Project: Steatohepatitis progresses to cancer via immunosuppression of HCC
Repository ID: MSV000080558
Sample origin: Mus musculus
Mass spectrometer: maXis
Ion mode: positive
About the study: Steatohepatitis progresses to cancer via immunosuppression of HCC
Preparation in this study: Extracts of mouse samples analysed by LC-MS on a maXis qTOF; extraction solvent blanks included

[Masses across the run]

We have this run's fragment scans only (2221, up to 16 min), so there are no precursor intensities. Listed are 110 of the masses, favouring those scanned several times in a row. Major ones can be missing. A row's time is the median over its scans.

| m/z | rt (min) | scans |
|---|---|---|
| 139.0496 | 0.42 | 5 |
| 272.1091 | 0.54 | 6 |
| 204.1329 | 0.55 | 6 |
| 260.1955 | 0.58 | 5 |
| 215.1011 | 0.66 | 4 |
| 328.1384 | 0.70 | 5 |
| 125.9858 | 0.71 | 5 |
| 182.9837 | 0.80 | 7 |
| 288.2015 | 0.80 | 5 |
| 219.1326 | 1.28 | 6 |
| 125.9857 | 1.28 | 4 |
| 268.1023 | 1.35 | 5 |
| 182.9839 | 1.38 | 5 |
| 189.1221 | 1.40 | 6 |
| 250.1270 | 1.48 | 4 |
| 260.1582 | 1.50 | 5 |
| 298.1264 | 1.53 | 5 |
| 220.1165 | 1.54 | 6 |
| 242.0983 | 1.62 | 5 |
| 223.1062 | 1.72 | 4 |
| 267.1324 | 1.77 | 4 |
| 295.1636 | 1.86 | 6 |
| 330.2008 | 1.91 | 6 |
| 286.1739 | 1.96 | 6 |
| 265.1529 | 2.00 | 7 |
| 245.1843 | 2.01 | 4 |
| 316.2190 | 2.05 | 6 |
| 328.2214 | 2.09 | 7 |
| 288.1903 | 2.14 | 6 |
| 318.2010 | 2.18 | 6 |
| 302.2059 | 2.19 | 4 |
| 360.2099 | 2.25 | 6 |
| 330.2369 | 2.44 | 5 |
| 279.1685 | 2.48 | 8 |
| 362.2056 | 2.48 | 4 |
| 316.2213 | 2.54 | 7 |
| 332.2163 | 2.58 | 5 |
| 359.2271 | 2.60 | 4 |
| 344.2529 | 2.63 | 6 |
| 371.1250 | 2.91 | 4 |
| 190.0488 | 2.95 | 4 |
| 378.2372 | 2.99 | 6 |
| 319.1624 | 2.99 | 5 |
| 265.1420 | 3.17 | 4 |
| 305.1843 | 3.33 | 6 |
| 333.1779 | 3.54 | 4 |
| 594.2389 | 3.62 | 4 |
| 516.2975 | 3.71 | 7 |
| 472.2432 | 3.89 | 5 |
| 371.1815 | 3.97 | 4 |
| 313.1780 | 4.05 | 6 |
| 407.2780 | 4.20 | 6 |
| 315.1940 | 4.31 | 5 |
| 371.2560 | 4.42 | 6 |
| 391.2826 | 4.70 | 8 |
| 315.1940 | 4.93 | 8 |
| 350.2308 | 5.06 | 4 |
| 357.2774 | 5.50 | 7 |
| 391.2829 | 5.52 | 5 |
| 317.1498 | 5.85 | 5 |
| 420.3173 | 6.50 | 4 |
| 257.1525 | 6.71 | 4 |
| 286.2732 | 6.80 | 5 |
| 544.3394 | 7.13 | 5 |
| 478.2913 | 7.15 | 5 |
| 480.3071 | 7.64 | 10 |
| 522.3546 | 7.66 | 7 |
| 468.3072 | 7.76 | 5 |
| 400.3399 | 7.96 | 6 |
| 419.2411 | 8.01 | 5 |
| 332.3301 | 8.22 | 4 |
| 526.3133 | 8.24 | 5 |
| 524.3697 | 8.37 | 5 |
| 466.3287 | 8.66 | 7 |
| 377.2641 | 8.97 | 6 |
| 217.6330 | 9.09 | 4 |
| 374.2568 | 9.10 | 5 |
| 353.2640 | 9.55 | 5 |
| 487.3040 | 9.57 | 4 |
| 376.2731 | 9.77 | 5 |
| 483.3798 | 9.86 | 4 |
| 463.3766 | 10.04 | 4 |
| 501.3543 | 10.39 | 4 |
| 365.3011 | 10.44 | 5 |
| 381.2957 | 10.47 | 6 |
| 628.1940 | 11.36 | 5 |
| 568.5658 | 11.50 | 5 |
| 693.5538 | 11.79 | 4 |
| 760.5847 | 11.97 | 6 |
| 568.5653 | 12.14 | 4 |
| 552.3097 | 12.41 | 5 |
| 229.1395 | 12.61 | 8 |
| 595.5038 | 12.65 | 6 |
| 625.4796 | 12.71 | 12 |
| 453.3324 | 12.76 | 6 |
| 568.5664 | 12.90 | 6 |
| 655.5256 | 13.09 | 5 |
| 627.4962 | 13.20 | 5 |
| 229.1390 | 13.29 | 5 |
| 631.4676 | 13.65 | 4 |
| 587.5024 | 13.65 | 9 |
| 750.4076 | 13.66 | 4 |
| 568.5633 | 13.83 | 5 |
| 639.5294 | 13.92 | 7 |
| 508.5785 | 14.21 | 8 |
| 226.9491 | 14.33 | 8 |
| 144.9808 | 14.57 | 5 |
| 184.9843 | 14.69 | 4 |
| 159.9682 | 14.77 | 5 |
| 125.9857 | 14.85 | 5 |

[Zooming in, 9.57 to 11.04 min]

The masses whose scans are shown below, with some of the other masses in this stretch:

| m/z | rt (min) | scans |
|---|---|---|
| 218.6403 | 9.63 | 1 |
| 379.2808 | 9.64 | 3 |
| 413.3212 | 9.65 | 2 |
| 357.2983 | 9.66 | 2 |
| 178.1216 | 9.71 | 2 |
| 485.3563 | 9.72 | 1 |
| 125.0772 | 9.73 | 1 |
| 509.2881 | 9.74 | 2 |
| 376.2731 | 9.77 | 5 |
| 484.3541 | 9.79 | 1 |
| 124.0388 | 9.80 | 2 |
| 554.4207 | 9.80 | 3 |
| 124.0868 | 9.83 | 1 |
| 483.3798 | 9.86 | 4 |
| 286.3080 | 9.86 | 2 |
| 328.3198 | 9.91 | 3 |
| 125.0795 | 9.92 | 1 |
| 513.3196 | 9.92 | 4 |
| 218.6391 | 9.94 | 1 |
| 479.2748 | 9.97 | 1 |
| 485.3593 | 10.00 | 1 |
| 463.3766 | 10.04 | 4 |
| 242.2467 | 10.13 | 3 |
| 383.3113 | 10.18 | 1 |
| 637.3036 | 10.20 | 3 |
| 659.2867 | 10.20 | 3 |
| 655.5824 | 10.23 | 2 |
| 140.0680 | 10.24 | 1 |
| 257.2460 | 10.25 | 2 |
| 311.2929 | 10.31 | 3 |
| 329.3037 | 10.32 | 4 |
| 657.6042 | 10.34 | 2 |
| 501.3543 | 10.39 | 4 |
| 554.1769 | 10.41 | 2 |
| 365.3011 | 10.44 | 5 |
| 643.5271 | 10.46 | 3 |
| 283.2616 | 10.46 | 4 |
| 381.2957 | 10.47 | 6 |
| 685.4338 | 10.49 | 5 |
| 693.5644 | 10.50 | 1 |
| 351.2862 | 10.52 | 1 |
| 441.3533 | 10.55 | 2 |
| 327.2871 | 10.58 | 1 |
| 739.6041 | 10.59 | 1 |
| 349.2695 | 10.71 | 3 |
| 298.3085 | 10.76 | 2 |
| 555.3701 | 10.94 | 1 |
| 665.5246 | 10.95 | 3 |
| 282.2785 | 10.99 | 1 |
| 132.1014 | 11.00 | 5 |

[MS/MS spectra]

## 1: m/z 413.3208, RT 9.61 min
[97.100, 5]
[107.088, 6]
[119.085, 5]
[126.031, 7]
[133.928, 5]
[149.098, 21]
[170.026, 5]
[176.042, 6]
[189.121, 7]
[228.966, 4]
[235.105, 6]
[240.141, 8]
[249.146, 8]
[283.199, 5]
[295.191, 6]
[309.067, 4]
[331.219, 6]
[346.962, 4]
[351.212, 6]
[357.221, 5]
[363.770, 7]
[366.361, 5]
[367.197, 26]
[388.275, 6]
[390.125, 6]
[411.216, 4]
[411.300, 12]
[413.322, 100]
Tentative composition C22H46NaO5+. This ion alone may not settle the call.

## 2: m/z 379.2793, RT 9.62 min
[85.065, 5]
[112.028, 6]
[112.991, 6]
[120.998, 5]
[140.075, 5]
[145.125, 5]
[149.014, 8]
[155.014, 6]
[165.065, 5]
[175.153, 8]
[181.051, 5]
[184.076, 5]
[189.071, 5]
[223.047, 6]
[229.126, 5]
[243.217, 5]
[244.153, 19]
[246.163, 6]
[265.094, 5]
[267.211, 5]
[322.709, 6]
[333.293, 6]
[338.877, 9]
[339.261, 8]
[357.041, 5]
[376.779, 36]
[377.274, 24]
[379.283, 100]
Tentative composition C21H40NaO4+. This ion alone may not settle the call.

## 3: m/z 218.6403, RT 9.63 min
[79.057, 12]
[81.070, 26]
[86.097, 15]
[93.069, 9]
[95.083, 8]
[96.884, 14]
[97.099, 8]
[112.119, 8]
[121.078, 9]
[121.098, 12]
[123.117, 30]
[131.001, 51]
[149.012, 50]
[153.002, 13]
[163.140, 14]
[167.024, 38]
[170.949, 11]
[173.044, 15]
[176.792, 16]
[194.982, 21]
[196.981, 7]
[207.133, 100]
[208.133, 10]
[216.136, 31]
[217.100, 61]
Not annotated.

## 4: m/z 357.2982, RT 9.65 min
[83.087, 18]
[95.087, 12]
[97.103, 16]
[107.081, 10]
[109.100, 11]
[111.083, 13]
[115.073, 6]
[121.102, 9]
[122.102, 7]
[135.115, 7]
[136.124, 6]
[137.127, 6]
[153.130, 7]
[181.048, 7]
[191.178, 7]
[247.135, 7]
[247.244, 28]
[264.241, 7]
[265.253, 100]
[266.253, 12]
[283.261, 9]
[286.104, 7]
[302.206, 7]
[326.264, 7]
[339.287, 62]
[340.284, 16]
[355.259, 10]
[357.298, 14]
The ion is C21H41O4+.
Annotated peaks:
  m/z 83.087 C6H11+
  m/z 97.103 C7H13+
  m/z 109.100 C8H13+
  m/z 121.102 C9H13+
  m/z 135.115 C10H15+
  m/z 191.178 C14H23+
  m/z 247.244 C18H31+
  m/z 265.253 C18H33O+ loss of C3H8O3
  m/z 283.261 C18H35O2+ loss of C3H6O2
  m/z 339.287 C21H39O3+ loss of H2O
  m/z 357.298 C21H41O4+ precursor

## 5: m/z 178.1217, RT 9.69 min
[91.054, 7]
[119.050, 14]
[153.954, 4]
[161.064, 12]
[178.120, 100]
The ion is C11H16NO+.
Annotated peaks:
  m/z 91.054 C7H7+ loss of C4H9NO
  m/z 119.050 C8H7O+ loss of C3H9N
  m/z 178.120 C11H16NO+ precursor

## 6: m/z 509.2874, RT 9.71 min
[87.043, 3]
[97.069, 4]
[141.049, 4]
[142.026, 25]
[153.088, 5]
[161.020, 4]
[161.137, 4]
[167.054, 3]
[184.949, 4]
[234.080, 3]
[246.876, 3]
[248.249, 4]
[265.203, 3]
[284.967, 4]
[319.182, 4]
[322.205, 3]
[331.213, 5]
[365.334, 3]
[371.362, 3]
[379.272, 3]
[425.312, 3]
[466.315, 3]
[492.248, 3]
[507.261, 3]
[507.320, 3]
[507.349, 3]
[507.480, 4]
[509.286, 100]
Tentative composition C29H42NaO6+. A better scan would help confirm this.

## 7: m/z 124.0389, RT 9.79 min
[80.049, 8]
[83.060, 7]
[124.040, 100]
Ion C6H6NO2+, likely [M+H]+ of C6H5NO2; structure open.
Annotated peaks:
  m/z 80.049 C5H6N+ loss of CO2
  m/z 124.040 C6H6NO2+ precursor
Possible structures (probability):
  nicotinic acid, O=C(O)c1cccnc1 as [M+H]+ 30%
  Isonicotinic acid, O=C(O)c1ccncc1 as [M+H]+ 9%
  pyridin-1-ium-1-carboxylic acid, O=C(O)[n+]1ccccc1 as [M]+ 3%
  none of these 58%

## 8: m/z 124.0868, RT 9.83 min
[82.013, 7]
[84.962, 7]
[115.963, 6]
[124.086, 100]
The ion is C6H10N3+. A better scan would help confirm this.

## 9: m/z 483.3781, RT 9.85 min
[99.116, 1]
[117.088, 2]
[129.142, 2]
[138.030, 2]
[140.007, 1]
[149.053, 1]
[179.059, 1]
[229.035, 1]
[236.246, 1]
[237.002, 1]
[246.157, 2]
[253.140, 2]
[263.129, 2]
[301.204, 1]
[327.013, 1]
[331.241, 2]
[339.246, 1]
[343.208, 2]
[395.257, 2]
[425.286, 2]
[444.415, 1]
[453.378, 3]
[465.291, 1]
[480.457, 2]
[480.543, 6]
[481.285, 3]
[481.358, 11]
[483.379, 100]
Tentative composition C30H52NaO3+. A better scan would help confirm this.

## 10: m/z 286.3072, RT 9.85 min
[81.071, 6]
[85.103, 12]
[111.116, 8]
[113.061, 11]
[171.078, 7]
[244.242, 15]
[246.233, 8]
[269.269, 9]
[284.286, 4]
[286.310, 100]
Tentative composition C18H40NO+. A better scan would help confirm this.

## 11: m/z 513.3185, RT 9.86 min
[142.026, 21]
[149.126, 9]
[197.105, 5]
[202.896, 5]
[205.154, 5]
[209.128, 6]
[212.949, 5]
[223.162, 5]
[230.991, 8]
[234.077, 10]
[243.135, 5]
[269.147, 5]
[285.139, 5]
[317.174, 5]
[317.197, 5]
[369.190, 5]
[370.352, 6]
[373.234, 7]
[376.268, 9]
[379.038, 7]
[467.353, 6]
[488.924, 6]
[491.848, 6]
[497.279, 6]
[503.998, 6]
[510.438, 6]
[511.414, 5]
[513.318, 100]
Tentative composition C29H46NaO6+. A better scan would help confirm this.

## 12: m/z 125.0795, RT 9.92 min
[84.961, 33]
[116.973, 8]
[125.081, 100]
Reads as inorganic or metal-containing ion. A better scan would help confirm this.

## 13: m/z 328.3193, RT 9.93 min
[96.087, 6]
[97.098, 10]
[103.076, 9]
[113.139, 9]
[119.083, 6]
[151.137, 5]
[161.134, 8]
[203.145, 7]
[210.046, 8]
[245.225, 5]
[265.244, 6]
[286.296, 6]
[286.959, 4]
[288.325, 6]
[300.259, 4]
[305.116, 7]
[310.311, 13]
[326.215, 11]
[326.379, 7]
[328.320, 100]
The ion is C20H42NO2+. A better scan would help confirm this.

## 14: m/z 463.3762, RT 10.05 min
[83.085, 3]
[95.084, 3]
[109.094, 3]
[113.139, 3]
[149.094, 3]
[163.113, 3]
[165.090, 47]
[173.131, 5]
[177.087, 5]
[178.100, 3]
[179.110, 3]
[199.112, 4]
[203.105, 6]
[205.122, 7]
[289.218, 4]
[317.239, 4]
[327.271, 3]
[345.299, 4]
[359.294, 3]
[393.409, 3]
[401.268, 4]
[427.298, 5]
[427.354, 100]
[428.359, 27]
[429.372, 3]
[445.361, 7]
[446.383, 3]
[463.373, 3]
Tentatively Cc1c(C)c2c(c(C)c1O)CCC(C)(CCCC(C)CCCC(C)(O)CCCC(C)(C)O)O2 or a related isomer (C29H50O4, [M+H]+).
Annotated peaks:
  m/z 165.090 C10H13O2+
  m/z 173.131 C13H17+
  m/z 199.112 C14H15O+
  m/z 203.105 C13H15O2+
  m/z 205.122 C13H17O2+
  m/z 289.218 C19H29O2+
  m/z 427.354 C29H47O2+ loss of 2 H2O
  m/z 463.373 C29H51O4+ precursor
Possible structures for C29H50O4 [M+H]+ (probability):
  Cc1c(C)c2c(c(C)c1O)CCC(C)(CCCC(C)CCCC(C)(O)CCCC(C)(C)O)O2 37%
  CC1=C(C)C(=O)C(CCC(C)(O)CCCC(C)CCCC(C)CCCC(C)(C)O)=C(C)C1=O 10%
  Cc1c(C)c2c(c(C)c1O)CCC(C)(CCCC(C)CC(O)CC(C)CCCC(C)(C)O)O2 9%
  Cc1c(C)c2c(c(C)c1O)CC(O)C(C)(CCCC(C)CCCC(C)CCCC(C)CO)O2 (in silico) 4%
  none of these 40%

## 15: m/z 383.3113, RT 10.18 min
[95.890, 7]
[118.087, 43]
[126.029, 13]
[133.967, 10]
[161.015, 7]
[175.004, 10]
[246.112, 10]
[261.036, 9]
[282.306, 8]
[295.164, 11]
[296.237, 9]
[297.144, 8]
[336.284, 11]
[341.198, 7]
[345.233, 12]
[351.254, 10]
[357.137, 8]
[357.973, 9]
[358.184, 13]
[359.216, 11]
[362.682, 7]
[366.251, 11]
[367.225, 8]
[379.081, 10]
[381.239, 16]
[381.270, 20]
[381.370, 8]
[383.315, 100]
Tentative composition C23H43O4+. A better scan would help confirm this.

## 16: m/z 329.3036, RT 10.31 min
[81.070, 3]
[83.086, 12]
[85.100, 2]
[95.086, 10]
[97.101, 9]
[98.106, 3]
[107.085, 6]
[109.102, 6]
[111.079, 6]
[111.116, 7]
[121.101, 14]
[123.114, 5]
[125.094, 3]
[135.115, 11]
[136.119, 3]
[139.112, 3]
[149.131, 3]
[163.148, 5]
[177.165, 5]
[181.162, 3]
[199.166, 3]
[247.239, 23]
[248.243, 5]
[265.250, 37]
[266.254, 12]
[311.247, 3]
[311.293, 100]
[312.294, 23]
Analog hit: Methyl 12-hydroxyoctadecanoate | CCCCCCC(O)CCCCCCCCCCC(=O)OC | [M+H]+ | delta +14.0157 | +CH2. 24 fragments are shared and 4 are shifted. Formula C20H40O3, [M+H]+. Treat the relationship as a lead only.
Annotated peaks:
  m/z 81.070 C6H9+
  m/z 83.086 C6H11+
  m/z 85.100 C6H13+
  m/z 95.086 C7H11+
  m/z 97.101 C7H13+
  m/z 107.085 C8H11+
  m/z 109.102 C8H13+
  m/z 111.079 C7H11O+
  m/z 111.116 C8H15+
  m/z 121.101 C9H13+
  m/z 135.115 C10H15+
  m/z 139.112 C9H15O+
  m/z 149.131 C11H17+
  m/z 163.148 C12H19+
  m/z 177.165 C13H21+
  m/z 265.250 C18H33O+
  m/z 311.293 C20H39O2+ loss of H2O

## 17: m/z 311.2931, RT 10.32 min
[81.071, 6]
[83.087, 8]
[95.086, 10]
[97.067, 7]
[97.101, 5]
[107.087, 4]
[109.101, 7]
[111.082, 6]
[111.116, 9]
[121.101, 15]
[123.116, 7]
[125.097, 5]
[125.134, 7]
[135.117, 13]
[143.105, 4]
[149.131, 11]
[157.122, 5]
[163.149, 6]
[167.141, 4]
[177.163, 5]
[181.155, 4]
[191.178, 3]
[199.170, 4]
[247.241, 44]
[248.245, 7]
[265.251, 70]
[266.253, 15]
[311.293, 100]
Elutes with scan 16, and the two masses fit one molecule, C20H40O3, as [M+H]+ there and [M+H-H2O]+ here. From this scan alone: C20H38O2, seen as [M+H]+: FA 18:1 ethyl ester.
Annotated peaks:
  m/z 81.071 C6H9+
  m/z 83.087 C6H11+
  m/z 95.086 C7H11+
  m/z 97.101 C7H13+
  m/z 107.087 C8H11+
  m/z 109.101 C8H13+
  m/z 111.082 C7H11O+
  m/z 111.116 C8H15+
  m/z 121.101 C9H13+
  m/z 123.116 C9H15+
  m/z 125.097 C8H13O+
  m/z 125.134 C9H17+
  m/z 135.117 C10H15+
  m/z 143.105 C8H15O2+
  m/z 149.131 C11H17+
  m/z 163.149 C12H19+
  m/z 167.141 C11H19O+
  m/z 199.170 C12H23O2+
  m/z 247.241 C18H31+
  m/z 265.251 C18H33O+ loss of C2H6O
  m/z 311.293 C20H39O2+ precursor

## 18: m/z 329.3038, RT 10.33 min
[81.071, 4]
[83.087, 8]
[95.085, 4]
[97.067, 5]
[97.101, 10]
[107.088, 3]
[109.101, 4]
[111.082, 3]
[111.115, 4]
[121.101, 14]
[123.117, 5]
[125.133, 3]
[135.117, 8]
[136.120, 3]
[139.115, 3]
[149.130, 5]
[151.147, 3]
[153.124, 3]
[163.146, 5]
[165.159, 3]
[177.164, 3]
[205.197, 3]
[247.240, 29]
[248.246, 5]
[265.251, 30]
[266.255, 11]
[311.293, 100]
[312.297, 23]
Ion C20H41O3+, likely [M+H]+ of C20H40O3; structure open.
Annotated peaks:
  m/z 81.071 C6H9+
  m/z 83.087 C6H11+
  m/z 95.085 C7H11+
  m/z 97.101 C7H13+
  m/z 111.115 C8H15+
  m/z 121.101 C9H13+
  m/z 123.117 C9H15+
  m/z 135.117 C10H15+
  m/z 247.240 C18H31+
  m/z 265.251 C18H33O+
  m/z 311.293 C20H39O2+ loss of H2O
Possible structures for C20H40O3 [M+H]+ (probability):
  ethyl 12-hydroxyoctadecanoate, CCCCCCC(O)CCCCCCCCCCC(=O)OCC 9%
  ethyl 10-hydroxyoctadecanoate, CCCCCCCCC(O)CCCCCCCCC(=O)OCC 7%
  ethyl 9-hydroxyoctadecanoate, CCCCCCCCCC(O)CCCCCCCC(=O)OCC 6%
  none of these 78%

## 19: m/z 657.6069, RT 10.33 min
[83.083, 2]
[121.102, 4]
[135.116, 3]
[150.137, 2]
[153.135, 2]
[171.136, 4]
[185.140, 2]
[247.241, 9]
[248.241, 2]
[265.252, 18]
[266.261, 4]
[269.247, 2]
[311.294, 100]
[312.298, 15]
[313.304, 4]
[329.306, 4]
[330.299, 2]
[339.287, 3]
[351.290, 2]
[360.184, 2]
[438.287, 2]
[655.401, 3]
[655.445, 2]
Elutes with scan 16, and together they fit one molecule, C20H40O3, as [M+H]+ there and [2M+H]+ here. So this ion is probably C40H81O6+.
Annotated peaks:
  m/z 247.241 C18H31+
  m/z 265.252 C18H33O+
  m/z 311.294 C20H39O2+

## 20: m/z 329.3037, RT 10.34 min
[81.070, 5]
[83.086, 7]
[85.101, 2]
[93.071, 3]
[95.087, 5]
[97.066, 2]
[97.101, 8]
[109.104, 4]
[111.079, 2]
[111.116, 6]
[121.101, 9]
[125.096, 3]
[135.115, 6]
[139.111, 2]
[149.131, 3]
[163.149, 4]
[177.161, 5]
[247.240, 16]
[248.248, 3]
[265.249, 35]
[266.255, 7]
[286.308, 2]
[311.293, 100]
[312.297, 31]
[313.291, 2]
Ion C20H41O3+, likely [M+H]+ of C20H40O3; structure open. Class: Fatty Acyls.
Annotated peaks:
  m/z 81.070 C6H9+
  m/z 83.086 C6H11+
  m/z 95.087 C7H11+
  m/z 97.101 C7H13+
  m/z 111.116 C8H15+
  m/z 121.101 C9H13+
  m/z 247.240 C18H31+
  m/z 311.293 C20H39O2+ loss of H2O
Possible structures for C20H40O3 [M+H]+ (probability):
  ethyl 12-hydroxyoctadecanoate, CCCCCCC(O)CCCCCCCCCCC(=O)OCC 9%
  ethyl 10-hydroxyoctadecanoate, CCCCCCCCC(O)CCCCCCCCC(=O)OCC 7%
  ethyl 9-hydroxyoctadecanoate, CCCCCCCCCC(O)CCCCCCCC(=O)OCC 6%
  none of these 78%

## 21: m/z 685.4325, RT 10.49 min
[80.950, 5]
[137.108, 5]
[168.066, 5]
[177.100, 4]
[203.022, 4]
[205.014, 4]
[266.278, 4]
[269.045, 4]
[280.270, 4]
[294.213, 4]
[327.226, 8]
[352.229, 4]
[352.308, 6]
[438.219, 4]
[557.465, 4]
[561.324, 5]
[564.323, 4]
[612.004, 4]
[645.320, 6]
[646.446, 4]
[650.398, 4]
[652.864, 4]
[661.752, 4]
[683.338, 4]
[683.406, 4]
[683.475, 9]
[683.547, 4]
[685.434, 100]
The ion is C42H63NaO4P+. This ion alone may not settle the call.

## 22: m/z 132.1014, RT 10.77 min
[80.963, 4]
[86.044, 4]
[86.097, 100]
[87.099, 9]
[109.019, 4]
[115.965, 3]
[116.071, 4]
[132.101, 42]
Ion C6H14NO2+, likely [M+H]+ of C6H13NO2; structure open.
Annotated peaks:
  m/z 86.097 C5H12N+ loss of CH2O2
  m/z 116.071 C5H10NO2+ loss of CH4
  m/z 132.101 C6H14NO2+ precursor
Possible structures for C6H13NO2 [M+H]+ (probability):
  2-(propylamino)propanoic acid, CCCNC(C)C(=O)O 7%
  Leucine, CC(C)CC(N)C(=O)O 7%
  none of these 86%

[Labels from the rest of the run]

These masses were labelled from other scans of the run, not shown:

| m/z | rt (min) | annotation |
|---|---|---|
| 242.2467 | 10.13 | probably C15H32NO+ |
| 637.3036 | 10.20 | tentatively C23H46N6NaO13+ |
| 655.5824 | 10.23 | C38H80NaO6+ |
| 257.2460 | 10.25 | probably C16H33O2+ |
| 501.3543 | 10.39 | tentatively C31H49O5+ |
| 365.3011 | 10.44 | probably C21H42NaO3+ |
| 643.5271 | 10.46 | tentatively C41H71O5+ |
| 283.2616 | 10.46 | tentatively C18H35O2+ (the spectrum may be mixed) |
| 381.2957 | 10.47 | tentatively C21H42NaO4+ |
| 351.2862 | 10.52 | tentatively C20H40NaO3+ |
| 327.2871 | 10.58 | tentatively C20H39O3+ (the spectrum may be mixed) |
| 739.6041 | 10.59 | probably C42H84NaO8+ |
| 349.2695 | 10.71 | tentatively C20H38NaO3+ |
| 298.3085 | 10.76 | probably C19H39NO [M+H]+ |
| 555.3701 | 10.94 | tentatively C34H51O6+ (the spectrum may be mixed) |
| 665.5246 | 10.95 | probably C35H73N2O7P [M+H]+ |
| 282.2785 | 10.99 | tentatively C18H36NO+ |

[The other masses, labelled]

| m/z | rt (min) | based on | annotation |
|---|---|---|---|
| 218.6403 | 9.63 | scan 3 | unlabelled |
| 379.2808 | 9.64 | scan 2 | tentatively C21H40NaO4+ |
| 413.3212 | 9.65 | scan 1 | tentatively C22H46NaO5+ |
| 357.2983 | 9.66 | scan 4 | C21H41O4+ |
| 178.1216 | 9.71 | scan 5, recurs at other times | C11H16NO+ (perhaps background, or a peak's tail) |
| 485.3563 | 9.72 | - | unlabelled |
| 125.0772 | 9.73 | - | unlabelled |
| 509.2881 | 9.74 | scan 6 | tentatively C29H42NaO6+ |
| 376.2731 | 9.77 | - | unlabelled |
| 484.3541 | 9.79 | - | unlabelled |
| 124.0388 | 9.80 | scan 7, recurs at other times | probably C6H5NO2 [M+H]+ (perhaps background, or a peak's tail) |
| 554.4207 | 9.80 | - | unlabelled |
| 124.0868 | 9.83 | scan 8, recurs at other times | probably C6H10N3+ (perhaps background, or a peak's tail) |
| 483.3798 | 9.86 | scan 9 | tentatively C30H52NaO3+ |
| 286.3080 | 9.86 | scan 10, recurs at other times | tentatively C18H40NO+ (perhaps background, or a peak's tail) |
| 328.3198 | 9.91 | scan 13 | probably C20H42NO2+ |
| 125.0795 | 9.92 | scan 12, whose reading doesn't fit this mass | unlabelled |
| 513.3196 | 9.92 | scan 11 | tentatively C29H46NaO6+ |
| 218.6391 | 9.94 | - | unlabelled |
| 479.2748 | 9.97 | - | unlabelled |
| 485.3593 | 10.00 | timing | probably [M+Na]+ of the molecule that gives 463.3766 (C29H50O4) |
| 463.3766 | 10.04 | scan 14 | tentatively Cc1c(C)c2c(c(C)c1O)CCC(C)(CCCC(C)CCCC(C)(O)CCCC(C)(C)O)O2 or an isomer, C29H50O4 [M+H]+ |
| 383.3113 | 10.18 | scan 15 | tentatively C23H43O4+ |
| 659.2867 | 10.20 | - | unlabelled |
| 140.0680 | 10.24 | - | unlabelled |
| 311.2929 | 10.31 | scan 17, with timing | putatively FA 18:1 ethyl ester, C20H38O2 [M+H]+, though it may just be [M+H-H2O]+ of the molecule that gives 329.3037 (C20H40O3) |
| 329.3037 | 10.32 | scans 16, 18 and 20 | probably C20H40O3 [M+H]+ |
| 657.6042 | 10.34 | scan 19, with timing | probably [2M+H]+ of the molecule that gives 329.3037 (C20H40O3) |
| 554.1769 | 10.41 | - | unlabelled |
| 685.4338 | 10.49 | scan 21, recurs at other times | probably C42H63NaO4P+ (perhaps background, or a peak's tail) |
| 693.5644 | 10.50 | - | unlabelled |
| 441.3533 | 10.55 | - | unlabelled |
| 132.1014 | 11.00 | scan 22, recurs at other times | probably C6H13NO2 [M+H]+ (perhaps background, or a peak's tail) |

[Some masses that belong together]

- At 10.04 min, 2 masses probably come from one molecule, tentatively Cc1c(C)c2c(c(C)c1O)CCC(C)(CCCC(C)CCCC(C)(O)CCCC(C)(C)O)O2 or an isomer (C29H50O4): 463.3766 [M+H]+ and 485.3593 [M+Na]+.
- At 10.32 min, 2 masses probably come from one molecule, C20H40O3: 329.3037 [M+H]+ and 657.6042 [2M+H]+.